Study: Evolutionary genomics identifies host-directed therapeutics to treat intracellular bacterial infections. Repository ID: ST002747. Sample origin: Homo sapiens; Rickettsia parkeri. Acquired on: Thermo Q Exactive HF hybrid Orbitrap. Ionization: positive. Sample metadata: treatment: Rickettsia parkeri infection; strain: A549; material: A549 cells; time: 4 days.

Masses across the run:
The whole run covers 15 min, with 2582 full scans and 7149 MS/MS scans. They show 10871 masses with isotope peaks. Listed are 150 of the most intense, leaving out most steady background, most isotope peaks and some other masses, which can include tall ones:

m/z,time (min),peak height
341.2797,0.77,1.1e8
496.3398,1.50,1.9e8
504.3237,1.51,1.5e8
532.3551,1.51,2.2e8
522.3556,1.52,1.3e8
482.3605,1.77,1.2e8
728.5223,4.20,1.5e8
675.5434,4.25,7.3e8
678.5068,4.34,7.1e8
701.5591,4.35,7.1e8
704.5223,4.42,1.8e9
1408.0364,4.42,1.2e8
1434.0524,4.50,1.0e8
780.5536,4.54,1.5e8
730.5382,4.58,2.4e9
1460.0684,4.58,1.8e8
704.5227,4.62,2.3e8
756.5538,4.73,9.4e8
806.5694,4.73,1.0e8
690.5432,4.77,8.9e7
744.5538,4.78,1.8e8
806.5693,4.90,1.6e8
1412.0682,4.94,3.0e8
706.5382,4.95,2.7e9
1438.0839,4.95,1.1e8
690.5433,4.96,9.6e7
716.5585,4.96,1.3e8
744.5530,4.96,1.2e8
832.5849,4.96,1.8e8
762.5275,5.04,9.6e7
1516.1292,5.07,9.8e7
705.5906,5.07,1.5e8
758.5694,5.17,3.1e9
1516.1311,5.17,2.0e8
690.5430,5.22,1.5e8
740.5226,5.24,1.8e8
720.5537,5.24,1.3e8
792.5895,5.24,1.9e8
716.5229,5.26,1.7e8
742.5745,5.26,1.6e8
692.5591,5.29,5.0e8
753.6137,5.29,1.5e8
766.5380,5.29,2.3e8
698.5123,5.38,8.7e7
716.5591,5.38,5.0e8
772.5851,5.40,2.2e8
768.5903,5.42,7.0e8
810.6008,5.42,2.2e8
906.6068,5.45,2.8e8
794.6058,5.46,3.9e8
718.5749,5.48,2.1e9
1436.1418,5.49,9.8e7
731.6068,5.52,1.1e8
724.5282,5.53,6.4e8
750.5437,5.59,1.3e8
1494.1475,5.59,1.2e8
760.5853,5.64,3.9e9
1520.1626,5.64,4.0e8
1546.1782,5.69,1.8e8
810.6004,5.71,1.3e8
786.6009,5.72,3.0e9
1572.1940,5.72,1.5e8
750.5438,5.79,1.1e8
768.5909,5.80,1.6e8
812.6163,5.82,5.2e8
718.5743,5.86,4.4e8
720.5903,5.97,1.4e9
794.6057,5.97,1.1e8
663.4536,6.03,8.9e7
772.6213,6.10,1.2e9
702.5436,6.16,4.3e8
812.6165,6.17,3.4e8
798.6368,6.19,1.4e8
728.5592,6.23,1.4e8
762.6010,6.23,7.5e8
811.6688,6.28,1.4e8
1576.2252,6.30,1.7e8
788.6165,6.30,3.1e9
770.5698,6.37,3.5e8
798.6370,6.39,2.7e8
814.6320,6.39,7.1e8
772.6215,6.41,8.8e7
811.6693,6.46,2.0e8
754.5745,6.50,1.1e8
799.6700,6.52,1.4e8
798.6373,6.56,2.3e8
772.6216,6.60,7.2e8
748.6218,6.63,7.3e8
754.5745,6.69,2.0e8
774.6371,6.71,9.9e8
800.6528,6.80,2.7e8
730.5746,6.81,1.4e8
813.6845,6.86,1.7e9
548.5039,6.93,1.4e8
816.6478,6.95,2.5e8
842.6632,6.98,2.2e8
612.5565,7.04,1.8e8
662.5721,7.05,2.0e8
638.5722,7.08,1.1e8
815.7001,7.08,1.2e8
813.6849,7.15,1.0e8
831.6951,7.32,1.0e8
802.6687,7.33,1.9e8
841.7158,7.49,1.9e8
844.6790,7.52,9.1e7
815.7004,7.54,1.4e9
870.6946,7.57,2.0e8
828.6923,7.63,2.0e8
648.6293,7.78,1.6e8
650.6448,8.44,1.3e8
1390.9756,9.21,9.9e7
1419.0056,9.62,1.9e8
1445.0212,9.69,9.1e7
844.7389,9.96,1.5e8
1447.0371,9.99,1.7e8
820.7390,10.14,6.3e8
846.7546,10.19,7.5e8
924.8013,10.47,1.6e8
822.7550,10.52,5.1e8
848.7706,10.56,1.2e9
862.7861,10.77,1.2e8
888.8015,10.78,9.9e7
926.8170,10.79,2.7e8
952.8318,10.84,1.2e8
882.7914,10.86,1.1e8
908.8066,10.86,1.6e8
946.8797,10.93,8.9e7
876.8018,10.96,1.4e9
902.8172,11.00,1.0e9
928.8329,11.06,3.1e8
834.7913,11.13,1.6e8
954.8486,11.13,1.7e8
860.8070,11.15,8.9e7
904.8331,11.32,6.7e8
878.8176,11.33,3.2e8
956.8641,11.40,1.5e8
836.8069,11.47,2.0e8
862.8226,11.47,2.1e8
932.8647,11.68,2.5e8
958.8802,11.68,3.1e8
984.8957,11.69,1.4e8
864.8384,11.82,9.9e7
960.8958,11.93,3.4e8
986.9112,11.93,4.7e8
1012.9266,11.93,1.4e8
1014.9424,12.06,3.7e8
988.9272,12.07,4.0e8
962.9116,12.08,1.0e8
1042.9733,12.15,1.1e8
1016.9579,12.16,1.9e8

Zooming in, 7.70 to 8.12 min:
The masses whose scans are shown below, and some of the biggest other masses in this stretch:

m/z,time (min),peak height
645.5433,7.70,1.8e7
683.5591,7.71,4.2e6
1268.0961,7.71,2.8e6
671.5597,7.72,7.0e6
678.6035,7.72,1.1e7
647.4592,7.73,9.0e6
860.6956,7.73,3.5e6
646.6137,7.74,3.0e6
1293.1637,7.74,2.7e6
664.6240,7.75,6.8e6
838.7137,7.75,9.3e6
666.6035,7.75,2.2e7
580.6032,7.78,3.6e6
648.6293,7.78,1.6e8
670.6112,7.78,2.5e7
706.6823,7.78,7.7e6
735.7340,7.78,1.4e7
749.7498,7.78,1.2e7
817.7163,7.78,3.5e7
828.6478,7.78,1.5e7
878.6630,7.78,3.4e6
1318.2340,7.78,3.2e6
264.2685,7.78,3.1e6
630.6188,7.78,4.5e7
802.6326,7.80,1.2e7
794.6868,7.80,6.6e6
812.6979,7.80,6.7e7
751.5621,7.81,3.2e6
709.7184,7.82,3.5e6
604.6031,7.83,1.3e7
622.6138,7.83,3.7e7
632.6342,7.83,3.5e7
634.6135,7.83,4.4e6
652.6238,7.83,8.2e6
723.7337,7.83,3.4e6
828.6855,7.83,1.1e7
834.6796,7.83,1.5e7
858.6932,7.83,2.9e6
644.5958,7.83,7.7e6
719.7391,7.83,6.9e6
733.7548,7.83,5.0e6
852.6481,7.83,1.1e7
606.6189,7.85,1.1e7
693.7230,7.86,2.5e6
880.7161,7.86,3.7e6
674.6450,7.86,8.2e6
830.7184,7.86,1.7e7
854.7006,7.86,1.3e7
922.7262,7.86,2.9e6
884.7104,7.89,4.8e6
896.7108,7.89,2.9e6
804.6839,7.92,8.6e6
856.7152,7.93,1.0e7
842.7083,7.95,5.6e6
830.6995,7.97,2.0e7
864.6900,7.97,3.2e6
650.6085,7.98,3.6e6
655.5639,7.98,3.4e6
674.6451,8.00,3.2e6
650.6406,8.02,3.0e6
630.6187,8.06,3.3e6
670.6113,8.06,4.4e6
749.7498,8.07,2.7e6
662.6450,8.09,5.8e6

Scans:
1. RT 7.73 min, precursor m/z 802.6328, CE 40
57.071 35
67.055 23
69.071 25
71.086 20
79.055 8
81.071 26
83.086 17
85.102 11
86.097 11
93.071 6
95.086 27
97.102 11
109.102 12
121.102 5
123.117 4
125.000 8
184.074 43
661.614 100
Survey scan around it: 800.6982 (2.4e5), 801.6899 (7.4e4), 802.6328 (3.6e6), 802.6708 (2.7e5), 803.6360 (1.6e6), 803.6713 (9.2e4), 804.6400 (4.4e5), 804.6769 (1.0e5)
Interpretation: The ion is C45H89NO8P+. Confidence 1.00. Class: Glycerophospholipids.
Assigned peaks:
- 57.071 C4H9+
- 67.055 C5H7+
- 69.071 C5H9+
- 71.086 C5H11+
- 79.055 C6H7+
- 81.071 C6H9+
- 83.086 C6H11+
- 85.102 C6H13+
- 86.097 C5H12N+
- 93.071 C7H9+
- 95.086 C7H11+
- 97.102 C7H13+
- 109.102 C8H13+
- 121.102 C9H13+
- 123.117 C9H15+
- 125.000 C2H6O4P+
- 184.074 C5H15NO4P+

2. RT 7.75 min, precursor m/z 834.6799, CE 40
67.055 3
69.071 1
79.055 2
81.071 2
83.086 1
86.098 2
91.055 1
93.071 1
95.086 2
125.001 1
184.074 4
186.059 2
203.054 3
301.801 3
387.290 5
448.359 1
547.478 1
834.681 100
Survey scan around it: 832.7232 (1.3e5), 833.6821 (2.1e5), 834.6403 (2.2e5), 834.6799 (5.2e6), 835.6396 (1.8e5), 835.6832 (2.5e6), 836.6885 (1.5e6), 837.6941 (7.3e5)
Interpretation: Fragments with one fitting formula: 95.086 C7H11+, 93.071 C7H9+, 91.055 C7H7+, 83.086 C6H11+, 81.071 C6H9+, 79.055 C6H7+. Commonly read as 91.055 (benzyl or tropylium), though other structures fit.

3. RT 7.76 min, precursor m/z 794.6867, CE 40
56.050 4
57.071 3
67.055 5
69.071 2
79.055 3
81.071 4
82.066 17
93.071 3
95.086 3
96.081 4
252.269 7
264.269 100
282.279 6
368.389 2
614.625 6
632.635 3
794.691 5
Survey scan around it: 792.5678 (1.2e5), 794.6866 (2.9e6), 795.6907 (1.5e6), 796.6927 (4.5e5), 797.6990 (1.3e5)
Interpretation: The ion is C48H92NO7+.

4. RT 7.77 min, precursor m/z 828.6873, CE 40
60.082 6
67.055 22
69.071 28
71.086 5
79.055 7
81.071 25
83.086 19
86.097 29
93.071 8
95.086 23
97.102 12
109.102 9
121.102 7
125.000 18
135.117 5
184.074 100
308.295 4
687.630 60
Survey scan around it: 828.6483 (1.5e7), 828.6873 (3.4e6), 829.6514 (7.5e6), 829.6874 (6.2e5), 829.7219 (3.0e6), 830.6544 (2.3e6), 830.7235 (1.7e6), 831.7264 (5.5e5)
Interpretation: A weak lead: PC O-40:2, C48H94NO7P, [M+H]+. This scan alone may not settle the call. Confidence 0.68. The spectrum may be mixed.
Assigned peaks:
- 60.082 C3H10N+
- 67.055 C5H7+
- 69.071 C5H9+
- 71.086 C5H11+
- 79.055 C6H7+
- 81.071 C6H9+
- 83.086 C6H11+
- 86.097 C5H12N+
- 93.071 C7H9+
- 95.086 C7H11+
- 97.102 C7H13+
- 109.102 C8H13+
- 121.102 C9H13+
- 125.000 C2H6O4P+
- 135.117 C10H15+
- 184.074 C5H15NO4P+

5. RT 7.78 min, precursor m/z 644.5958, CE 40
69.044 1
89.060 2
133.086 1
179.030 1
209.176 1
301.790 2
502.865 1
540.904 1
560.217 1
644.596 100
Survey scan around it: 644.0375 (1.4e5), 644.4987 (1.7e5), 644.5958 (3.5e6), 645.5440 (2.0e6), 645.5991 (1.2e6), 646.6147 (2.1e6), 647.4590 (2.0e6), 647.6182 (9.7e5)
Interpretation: The ion is C40H79NNaO3+. This ion alone may not settle the call.

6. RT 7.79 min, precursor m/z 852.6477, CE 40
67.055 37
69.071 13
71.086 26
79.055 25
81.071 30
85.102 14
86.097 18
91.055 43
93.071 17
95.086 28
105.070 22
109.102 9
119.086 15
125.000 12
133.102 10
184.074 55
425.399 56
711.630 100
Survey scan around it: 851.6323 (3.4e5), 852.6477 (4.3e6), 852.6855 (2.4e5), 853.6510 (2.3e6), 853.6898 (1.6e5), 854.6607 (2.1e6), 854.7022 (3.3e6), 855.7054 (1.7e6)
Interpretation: The ion is C49H91NO8P+. Confidence 0.98. Class: Glycerophospholipids.
Assigned peaks:
- 67.055 C5H7+
- 69.071 C5H9+
- 71.086 C5H11+
- 79.055 C6H7+
- 81.071 C6H9+
- 85.102 C6H13+
- 86.097 C5H12N+
- 91.055 C7H7+
- 93.071 C7H9+
- 95.086 C7H11+
- 105.070 C8H9+
- 109.102 C8H13+
- 119.086 C9H11+
- 125.000 C2H6O4P+
- 133.102 C10H13+
- 184.074 C5H15NO4P+

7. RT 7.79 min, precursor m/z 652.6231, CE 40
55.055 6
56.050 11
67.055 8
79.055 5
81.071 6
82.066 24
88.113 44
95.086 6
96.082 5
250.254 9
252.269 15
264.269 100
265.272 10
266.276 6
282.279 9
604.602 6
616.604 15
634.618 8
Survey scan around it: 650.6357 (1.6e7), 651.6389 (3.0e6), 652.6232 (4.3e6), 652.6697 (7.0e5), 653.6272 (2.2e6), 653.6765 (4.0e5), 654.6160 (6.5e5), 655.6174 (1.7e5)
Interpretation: The ion is C41H82NO4+.

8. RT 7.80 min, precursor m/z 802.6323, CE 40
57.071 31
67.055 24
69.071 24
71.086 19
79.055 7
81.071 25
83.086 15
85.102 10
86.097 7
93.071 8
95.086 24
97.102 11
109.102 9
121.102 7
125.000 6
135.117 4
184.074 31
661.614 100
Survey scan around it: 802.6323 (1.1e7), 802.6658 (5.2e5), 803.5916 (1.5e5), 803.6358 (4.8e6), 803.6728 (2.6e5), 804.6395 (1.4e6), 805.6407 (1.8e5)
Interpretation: The ion is C45H89NO8P+. Confidence 1.00.
Assigned peaks:
- 57.071 C4H9+
- 67.055 C5H7+
- 69.071 C5H9+
- 71.086 C5H11+
- 79.055 C6H7+
- 81.071 C6H9+
- 83.086 C6H11+
- 85.102 C6H13+
- 86.097 C5H12N+
- 93.071 C7H9+
- 95.086 C7H11+
- 97.102 C7H13+
- 109.102 C8H13+
- 121.102 C9H13+
- 125.000 C2H6O4P+
- 135.117 C10H15+
- 184.074 C5H15NO4P+

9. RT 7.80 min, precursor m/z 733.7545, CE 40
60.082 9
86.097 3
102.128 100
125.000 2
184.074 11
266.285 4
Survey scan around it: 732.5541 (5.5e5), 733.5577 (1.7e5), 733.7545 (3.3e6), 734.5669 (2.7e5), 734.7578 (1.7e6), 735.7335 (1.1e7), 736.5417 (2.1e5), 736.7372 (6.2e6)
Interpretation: Candidate ion formulas, none certain: C48H97N2O2+ 0.84. The first would be C48H96N2O2 as [M+H]+. Under C48H97N2O2+: peaks explained: 102.128 C6H16N+, 60.082 C3H10N+.

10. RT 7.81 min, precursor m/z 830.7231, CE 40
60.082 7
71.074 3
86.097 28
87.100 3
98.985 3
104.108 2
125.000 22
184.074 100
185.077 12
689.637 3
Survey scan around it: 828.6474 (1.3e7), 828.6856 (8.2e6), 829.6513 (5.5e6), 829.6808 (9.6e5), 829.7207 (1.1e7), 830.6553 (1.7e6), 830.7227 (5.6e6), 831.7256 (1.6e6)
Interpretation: Fragments with one fitting formula: 86.097 C5H12N+, 60.082 C3H10N+.

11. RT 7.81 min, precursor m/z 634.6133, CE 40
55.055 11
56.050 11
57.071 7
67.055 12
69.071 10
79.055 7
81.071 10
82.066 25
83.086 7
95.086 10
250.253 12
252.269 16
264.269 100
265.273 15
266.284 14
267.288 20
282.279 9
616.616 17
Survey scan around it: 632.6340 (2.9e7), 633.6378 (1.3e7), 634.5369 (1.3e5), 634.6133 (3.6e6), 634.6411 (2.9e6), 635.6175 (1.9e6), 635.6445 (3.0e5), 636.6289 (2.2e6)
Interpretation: The ion is C41H80NO3+. This ion alone may not settle the call.

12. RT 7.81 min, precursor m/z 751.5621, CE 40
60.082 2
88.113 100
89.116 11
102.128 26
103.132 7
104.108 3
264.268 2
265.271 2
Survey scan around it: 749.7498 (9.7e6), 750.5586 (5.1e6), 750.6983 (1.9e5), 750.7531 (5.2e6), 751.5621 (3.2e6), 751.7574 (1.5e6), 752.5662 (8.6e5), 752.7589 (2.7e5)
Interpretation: Fragments with one fitting formula: 102.128 C6H16N+, 88.113 C5H14N+. Candidate ion formulas, none certain: C46H75N2O6+ 0.15.

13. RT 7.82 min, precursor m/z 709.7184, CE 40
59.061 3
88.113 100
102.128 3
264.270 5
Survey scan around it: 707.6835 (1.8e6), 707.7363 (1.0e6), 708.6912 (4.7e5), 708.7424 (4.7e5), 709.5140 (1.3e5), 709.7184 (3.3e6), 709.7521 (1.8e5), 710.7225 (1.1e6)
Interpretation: Candidate ion formulas, none certain: C45H93N2O3+ 0.54. The first would be C45H92N2O3 as [M+H]+. Under C45H93N2O3+: peaks explained: 264.270 C18H34N+, 88.113 C5H14N+.

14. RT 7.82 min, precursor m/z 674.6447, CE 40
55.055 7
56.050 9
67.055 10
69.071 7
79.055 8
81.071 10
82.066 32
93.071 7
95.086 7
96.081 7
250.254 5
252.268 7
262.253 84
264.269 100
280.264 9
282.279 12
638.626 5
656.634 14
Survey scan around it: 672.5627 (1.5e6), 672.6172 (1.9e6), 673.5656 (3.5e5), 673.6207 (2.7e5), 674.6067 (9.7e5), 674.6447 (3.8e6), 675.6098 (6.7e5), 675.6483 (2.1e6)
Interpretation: The ion is C44H84NO3+.

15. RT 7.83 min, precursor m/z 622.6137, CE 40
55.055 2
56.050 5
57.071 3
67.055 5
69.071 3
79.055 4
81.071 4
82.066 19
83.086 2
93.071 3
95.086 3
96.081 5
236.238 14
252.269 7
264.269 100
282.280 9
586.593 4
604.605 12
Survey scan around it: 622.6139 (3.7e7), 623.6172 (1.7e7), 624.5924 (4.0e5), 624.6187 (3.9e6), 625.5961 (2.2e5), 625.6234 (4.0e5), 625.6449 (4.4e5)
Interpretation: Fragments are those of a ceramide. Mass fits Cer 18:1;O2/22:0, C40H79NO3, as [M+H]+. Double-bond positions are not determined.
Assigned peaks:
- 56.050 C3H6N+
- 67.055 C5H7+
- 79.055 C6H7+
- 81.071 C6H9+
- 82.066 C5H8N+
- 96.081 C6H10N+
- 604.605 C40H78NO2+ loss of H2O

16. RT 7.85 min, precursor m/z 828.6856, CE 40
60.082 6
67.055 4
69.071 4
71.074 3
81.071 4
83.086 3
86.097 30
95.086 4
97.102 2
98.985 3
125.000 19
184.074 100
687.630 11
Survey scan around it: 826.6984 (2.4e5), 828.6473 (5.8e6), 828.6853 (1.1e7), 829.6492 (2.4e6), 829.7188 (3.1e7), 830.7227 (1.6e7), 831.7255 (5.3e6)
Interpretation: Lipid: PC O-40:2 (C48H94NO7P, [M+H]+). Only the total of carbons and double bonds is known.
Assigned peaks:
- 60.082 C3H10N+
- 69.071 C5H9+
- 86.097 C5H12N+
- 125.000 C2H6O4P+
- 184.074 C5H15NO4P+

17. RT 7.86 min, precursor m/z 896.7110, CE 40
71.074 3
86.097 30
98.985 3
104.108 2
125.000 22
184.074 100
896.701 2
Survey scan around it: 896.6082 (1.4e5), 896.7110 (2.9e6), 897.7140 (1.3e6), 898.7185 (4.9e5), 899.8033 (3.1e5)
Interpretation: Level 3: PC 44:3 | C52H98NO8P | [M+H]+. Sum composition; the individual chains are not resolved.
Assigned peaks:
- 86.097 C5H12N+
- 125.000 C2H6O4P+
- 184.074 C5H15NO4P+

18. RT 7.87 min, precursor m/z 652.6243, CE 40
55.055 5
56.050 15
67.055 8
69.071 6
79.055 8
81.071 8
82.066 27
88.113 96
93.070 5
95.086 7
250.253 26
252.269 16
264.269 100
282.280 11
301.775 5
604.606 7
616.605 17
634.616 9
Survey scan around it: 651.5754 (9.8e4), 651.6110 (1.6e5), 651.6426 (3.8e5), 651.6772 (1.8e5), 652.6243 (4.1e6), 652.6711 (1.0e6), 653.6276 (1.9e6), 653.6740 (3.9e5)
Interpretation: The ion is C41H82NO4+. Confidence 0.99.
Assigned peaks:
- 55.055 C4H7+
- 56.050 C3H6N+
- 67.055 C5H7+
- 69.071 C5H9+
- 79.055 C6H7+
- 81.071 C6H9+
- 82.066 C5H8N+
- 88.113 C5H14N+
- 93.070 C7H9+
- 95.086 C7H11+
- 604.606 C40H78NO2+ loss of CH4O2
- 616.605 C41H78NO2+ loss of 2 H2O
- 634.616 C41H80NO3+ loss of H2O

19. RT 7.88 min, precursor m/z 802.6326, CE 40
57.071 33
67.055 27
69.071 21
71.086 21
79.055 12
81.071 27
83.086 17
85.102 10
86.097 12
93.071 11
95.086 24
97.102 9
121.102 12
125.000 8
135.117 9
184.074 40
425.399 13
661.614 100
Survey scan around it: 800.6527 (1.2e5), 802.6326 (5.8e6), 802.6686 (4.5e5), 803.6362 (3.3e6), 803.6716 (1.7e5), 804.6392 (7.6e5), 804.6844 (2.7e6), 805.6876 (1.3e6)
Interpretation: The ion is C45H89NO8P+. Confidence 1.00. Class: Glycerophospholipids.
Assigned peaks:
- 57.071 C4H9+
- 67.055 C5H7+
- 69.071 C5H9+
- 71.086 C5H11+
- 79.055 C6H7+
- 81.071 C6H9+
- 83.086 C6H11+
- 85.102 C6H13+
- 86.097 C5H12N+
- 93.071 C7H9+
- 95.086 C7H11+
- 97.102 C7H13+
- 121.102 C9H13+
- 125.000 C2H6O4P+
- 135.117 C10H15+
- 184.074 C5H15NO4P+

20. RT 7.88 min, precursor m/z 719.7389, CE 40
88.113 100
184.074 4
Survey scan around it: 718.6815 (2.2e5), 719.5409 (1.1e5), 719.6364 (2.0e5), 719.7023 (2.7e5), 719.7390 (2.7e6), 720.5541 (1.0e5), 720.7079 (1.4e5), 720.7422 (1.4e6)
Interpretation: Fragments with one fitting formula: 88.113 C5H14N+. Candidate ion formulas, none certain: C47H95N2O2+ 0.89. The first would be C47H94N2O2 as [M+H]+.

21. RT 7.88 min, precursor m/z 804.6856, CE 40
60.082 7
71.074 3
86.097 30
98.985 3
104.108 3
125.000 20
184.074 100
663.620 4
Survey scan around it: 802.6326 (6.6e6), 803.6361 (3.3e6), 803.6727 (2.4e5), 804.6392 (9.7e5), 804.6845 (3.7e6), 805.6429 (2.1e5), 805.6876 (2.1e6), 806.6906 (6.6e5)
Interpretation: Lipid: PC O-38:0 (C46H94NO7P, [M+H]+).
Assigned peaks:
- 60.082 C3H10N+
- 86.097 C5H12N+
- 125.000 C2H6O4P+
- 184.074 C5H15NO4P+

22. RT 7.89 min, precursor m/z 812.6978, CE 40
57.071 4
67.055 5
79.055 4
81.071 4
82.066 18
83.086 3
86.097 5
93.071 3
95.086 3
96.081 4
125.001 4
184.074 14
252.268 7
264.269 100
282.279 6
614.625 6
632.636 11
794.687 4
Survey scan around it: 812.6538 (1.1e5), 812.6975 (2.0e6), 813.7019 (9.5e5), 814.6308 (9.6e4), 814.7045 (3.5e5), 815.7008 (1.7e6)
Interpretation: Level 3: HexCer 18:1;O2/24:0 | C48H93NO8 | [M+H]+.
Assigned peaks:
- 67.055 C5H7+
- 79.055 C6H7+
- 81.071 C6H9+
- 82.066 C5H8N+
- 96.081 C6H10N+
- 632.636 C42H82NO2+

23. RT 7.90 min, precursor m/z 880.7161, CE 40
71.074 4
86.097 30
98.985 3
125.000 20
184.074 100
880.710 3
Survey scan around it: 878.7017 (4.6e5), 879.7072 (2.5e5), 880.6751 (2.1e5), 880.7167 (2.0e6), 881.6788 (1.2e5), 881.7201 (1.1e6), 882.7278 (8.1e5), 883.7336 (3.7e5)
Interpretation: ether phosphatidylcholine; PC O-44:4; C52H98NO7P; [M+H]+. Sum composition; the individual chains are not resolved.
Assigned peaks:
- 86.097 C5H12N+
- 125.000 C2H6O4P+
- 184.074 C5H15NO4P+

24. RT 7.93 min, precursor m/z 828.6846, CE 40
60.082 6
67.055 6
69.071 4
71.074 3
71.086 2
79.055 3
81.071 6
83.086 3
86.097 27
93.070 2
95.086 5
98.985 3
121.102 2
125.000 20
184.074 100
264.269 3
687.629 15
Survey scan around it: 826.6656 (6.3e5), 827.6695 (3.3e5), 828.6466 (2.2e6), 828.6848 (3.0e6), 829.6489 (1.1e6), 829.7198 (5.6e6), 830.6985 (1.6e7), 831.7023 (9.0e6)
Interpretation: Lipid: PC O-40:2 (C48H94NO7P, [M+H]+). Only the total of carbons and double bonds is known.
Assigned peaks:
- 60.082 C3H10N+
- 67.055 C5H7+
- 81.071 C6H9+
- 86.097 C5H12N+
- 95.086 C7H11+
- 125.000 C2H6O4P+
- 184.074 C5H15NO4P+

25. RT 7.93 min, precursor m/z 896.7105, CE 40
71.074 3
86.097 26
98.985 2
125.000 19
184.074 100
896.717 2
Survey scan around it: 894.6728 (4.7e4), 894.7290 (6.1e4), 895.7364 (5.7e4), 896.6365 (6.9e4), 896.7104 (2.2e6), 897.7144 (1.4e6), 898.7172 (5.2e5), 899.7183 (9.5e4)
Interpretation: [M+H]+ of PC 44:3, C52H98NO8P (rule-based lipid annotation).
Assigned peaks:
- 86.097 C5H12N+
- 125.000 C2H6O4P+
- 184.074 C5H15NO4P+
- 896.717 precursor

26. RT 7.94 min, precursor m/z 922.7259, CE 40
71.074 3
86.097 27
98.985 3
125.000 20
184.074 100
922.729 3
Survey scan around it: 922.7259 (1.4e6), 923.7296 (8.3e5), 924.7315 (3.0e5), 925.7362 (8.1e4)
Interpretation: phosphatidylcholine; PC 46:4; C54H100NO8P; [M+H]+. Only the total of carbons and double bonds is known.
Assigned peaks:
- 86.097 C5H12N+
- 125.000 C2H6O4P+
- 184.074 C5H15NO4P+
- 922.729 precursor

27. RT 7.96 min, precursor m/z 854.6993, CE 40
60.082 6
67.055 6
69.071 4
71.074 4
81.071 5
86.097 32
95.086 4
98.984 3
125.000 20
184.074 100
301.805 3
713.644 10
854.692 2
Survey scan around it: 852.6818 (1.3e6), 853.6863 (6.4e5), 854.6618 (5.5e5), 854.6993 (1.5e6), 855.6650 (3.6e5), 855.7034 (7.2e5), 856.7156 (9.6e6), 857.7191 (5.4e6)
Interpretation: ether phosphatidylcholine; PC O-42:3; C50H96NO7P; [M+H]+.
Assigned peaks:
- 60.082 C3H10N+
- 67.055 C5H7+
- 69.071 C5H9+
- 81.071 C6H9+
- 86.097 C5H12N+
- 125.000 C2H6O4P+
- 184.074 C5H15NO4P+

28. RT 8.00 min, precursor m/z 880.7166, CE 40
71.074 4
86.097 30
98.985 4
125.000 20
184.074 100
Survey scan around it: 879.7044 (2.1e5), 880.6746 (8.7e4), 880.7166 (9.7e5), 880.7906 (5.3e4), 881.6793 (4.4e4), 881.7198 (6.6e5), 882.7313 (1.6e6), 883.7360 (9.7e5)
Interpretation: Level 3: PC O-44:4 | C52H98NO7P | [M+H]+.
Assigned peaks:
- 86.097 C5H12N+
- 125.000 C2H6O4P+
- 184.074 C5H15NO4P+

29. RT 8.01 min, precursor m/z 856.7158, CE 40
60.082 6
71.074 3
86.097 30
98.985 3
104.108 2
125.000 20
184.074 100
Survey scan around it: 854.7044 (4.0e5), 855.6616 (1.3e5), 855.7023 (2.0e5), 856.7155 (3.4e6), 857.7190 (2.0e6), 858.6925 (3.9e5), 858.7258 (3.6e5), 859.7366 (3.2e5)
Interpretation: [M+H]+ of PC O-42:2, C50H98NO7P (rule-based lipid annotation). Only the total of carbons and double bonds is known.
Assigned peaks:
- 60.082 C3H10N+
- 86.097 C5H12N+
- 125.000 C2H6O4P+
- 184.074 C5H15NO4P+

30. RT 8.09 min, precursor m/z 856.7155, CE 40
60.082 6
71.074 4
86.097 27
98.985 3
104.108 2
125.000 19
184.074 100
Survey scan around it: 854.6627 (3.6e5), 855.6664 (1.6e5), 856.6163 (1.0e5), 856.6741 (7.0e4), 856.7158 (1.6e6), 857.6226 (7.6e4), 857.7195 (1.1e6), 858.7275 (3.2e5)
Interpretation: [M+H]+ of PC O-42:2, C50H98NO7P (rule-based lipid annotation).
Assigned peaks:
- 60.082 C3H10N+
- 86.097 C5H12N+
- 125.000 C2H6O4P+
- 184.074 C5H15NO4P+

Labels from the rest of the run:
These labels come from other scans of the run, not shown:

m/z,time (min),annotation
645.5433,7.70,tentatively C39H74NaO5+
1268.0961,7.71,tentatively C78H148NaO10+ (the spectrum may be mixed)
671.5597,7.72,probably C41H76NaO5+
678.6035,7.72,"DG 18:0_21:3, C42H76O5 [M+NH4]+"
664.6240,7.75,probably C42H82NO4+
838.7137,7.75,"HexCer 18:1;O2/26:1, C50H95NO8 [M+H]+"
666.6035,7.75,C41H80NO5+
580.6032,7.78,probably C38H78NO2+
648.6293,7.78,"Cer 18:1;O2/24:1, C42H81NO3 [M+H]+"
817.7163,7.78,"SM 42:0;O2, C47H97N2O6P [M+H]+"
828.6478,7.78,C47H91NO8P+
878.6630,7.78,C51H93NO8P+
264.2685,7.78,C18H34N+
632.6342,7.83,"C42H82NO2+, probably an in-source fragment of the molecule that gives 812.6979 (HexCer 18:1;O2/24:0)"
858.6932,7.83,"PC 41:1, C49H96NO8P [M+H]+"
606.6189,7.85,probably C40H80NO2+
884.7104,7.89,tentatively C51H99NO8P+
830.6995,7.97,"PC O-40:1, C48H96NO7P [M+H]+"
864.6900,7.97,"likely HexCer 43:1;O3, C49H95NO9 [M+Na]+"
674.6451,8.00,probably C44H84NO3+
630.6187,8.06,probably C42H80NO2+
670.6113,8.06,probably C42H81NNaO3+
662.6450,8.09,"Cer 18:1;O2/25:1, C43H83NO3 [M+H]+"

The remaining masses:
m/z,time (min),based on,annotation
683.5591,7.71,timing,probably [M+Na]+ of the molecule that gives 678.6035 (DG 18:0_21:3)
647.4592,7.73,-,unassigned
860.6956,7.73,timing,probably [M+Na]+ of the molecule that gives 838.7137 (HexCer 18:1;O2/26:1)
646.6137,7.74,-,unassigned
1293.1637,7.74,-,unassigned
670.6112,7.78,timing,probably [M+Na]+ of the molecule that gives 648.6293 (Cer 18:1;O2/24:1)
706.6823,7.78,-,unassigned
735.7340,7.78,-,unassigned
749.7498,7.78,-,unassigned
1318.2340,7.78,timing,probably [2M+Na]+ of the molecule that gives 648.6293 (Cer 18:1;O2/24:1)
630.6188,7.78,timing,probably [M+H-H2O]+ of the molecule that gives 648.6293 (Cer 18:1;O2/24:1)
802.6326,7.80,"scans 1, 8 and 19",C45H89NO8P+
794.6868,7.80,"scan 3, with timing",probably [M+H-H2O]+ of the molecule that gives 812.6979 (HexCer 18:1;O2/24:0)
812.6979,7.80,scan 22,"HexCer 18:1;O2/24:0, C48H93NO8 [M+H]+"
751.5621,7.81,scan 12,unassigned
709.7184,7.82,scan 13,unassigned
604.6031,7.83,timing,probably [M+H-H2O]+ of the molecule that gives 622.6138 (Cer 18:1;O2/22:0)
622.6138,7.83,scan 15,"Cer 18:1;O2/22:0, C40H79NO3 [M+H]+"
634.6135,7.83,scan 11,probably C41H80NO3+
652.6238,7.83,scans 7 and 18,probably C41H82NO4+
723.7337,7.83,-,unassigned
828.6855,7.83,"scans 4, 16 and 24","PC O-40:2, C48H94NO7P [M+H]+"
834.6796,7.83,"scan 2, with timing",probably [M+Na]+ of the molecule that gives 812.6979 (HexCer 18:1;O2/24:0)
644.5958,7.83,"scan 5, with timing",probably [M+Na]+ of the molecule that gives 622.6138 (Cer 18:1;O2/22:0)
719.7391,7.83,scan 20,unassigned
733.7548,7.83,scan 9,unassigned
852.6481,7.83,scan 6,C49H91NO8P+
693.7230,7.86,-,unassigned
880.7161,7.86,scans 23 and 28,"PC O-44:4, C52H98NO7P [M+H]+"
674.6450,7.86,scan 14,probably C44H84NO3+
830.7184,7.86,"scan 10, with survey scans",probably an isotope peak of 829.7188
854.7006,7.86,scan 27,"PC O-42:3, C50H96NO7P [M+H]+"
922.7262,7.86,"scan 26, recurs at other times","PC 46:4, C54H100NO8P [M+H]+ (perhaps background, or a peak's tail)"
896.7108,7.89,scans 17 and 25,"PC 44:3, C52H98NO8P [M+H]+"
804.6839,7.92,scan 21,"PC O-38:0, C46H94NO7P [M+H]+"
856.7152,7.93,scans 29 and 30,"PC O-42:2, C50H98NO7P [M+H]+"
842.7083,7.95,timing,probably [M+H]+ of the molecule that gives 864.6900 (likely HexCer 43:1;O3)
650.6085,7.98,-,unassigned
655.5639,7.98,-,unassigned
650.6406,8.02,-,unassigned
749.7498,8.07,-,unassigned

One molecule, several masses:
- At 7.72 min, 2 masses probably come from one molecule, DG 18:0_21:3 (C42H76O5): 678.6035 [M+NH4]+ and 683.5591 [M+Na]+.
- At 7.75 min, 2 masses probably come from one molecule, HexCer 18:1;O2/26:1 (C50H95NO8): 838.7137 [M+H]+ and 860.6956 [M+Na]+.
- At 7.78 min, 4 masses probably come from one molecule, Cer 18:1;O2/24:1 (C42H81NO3): 648.6293 [M+H]+, 670.6112 [M+Na]+, 630.6188 [M+H-H2O]+ and 1318.2340 [2M+Na]+.
- At 7.80 min, 4 masses probably come from one molecule, HexCer 18:1;O2/24:0 (C48H93NO8): 812.6979 [M+H]+, 834.6796 [M+Na]+, 794.6868 [M+H-H2O]+ and 632.6342 fragment.
- At 7.83 min, 3 masses probably come from one molecule, Cer 18:1;O2/22:0 (C40H79NO3): 622.6138 [M+H]+, 644.5958 [M+Na]+ and 604.6031 [M+H-H2O]+.
- At 7.97 min, 2 masses probably come from one molecule, likely HexCer 43:1;O3 (C49H95NO9): 864.6900 [M+Na]+ and 842.7083 [M+H]+.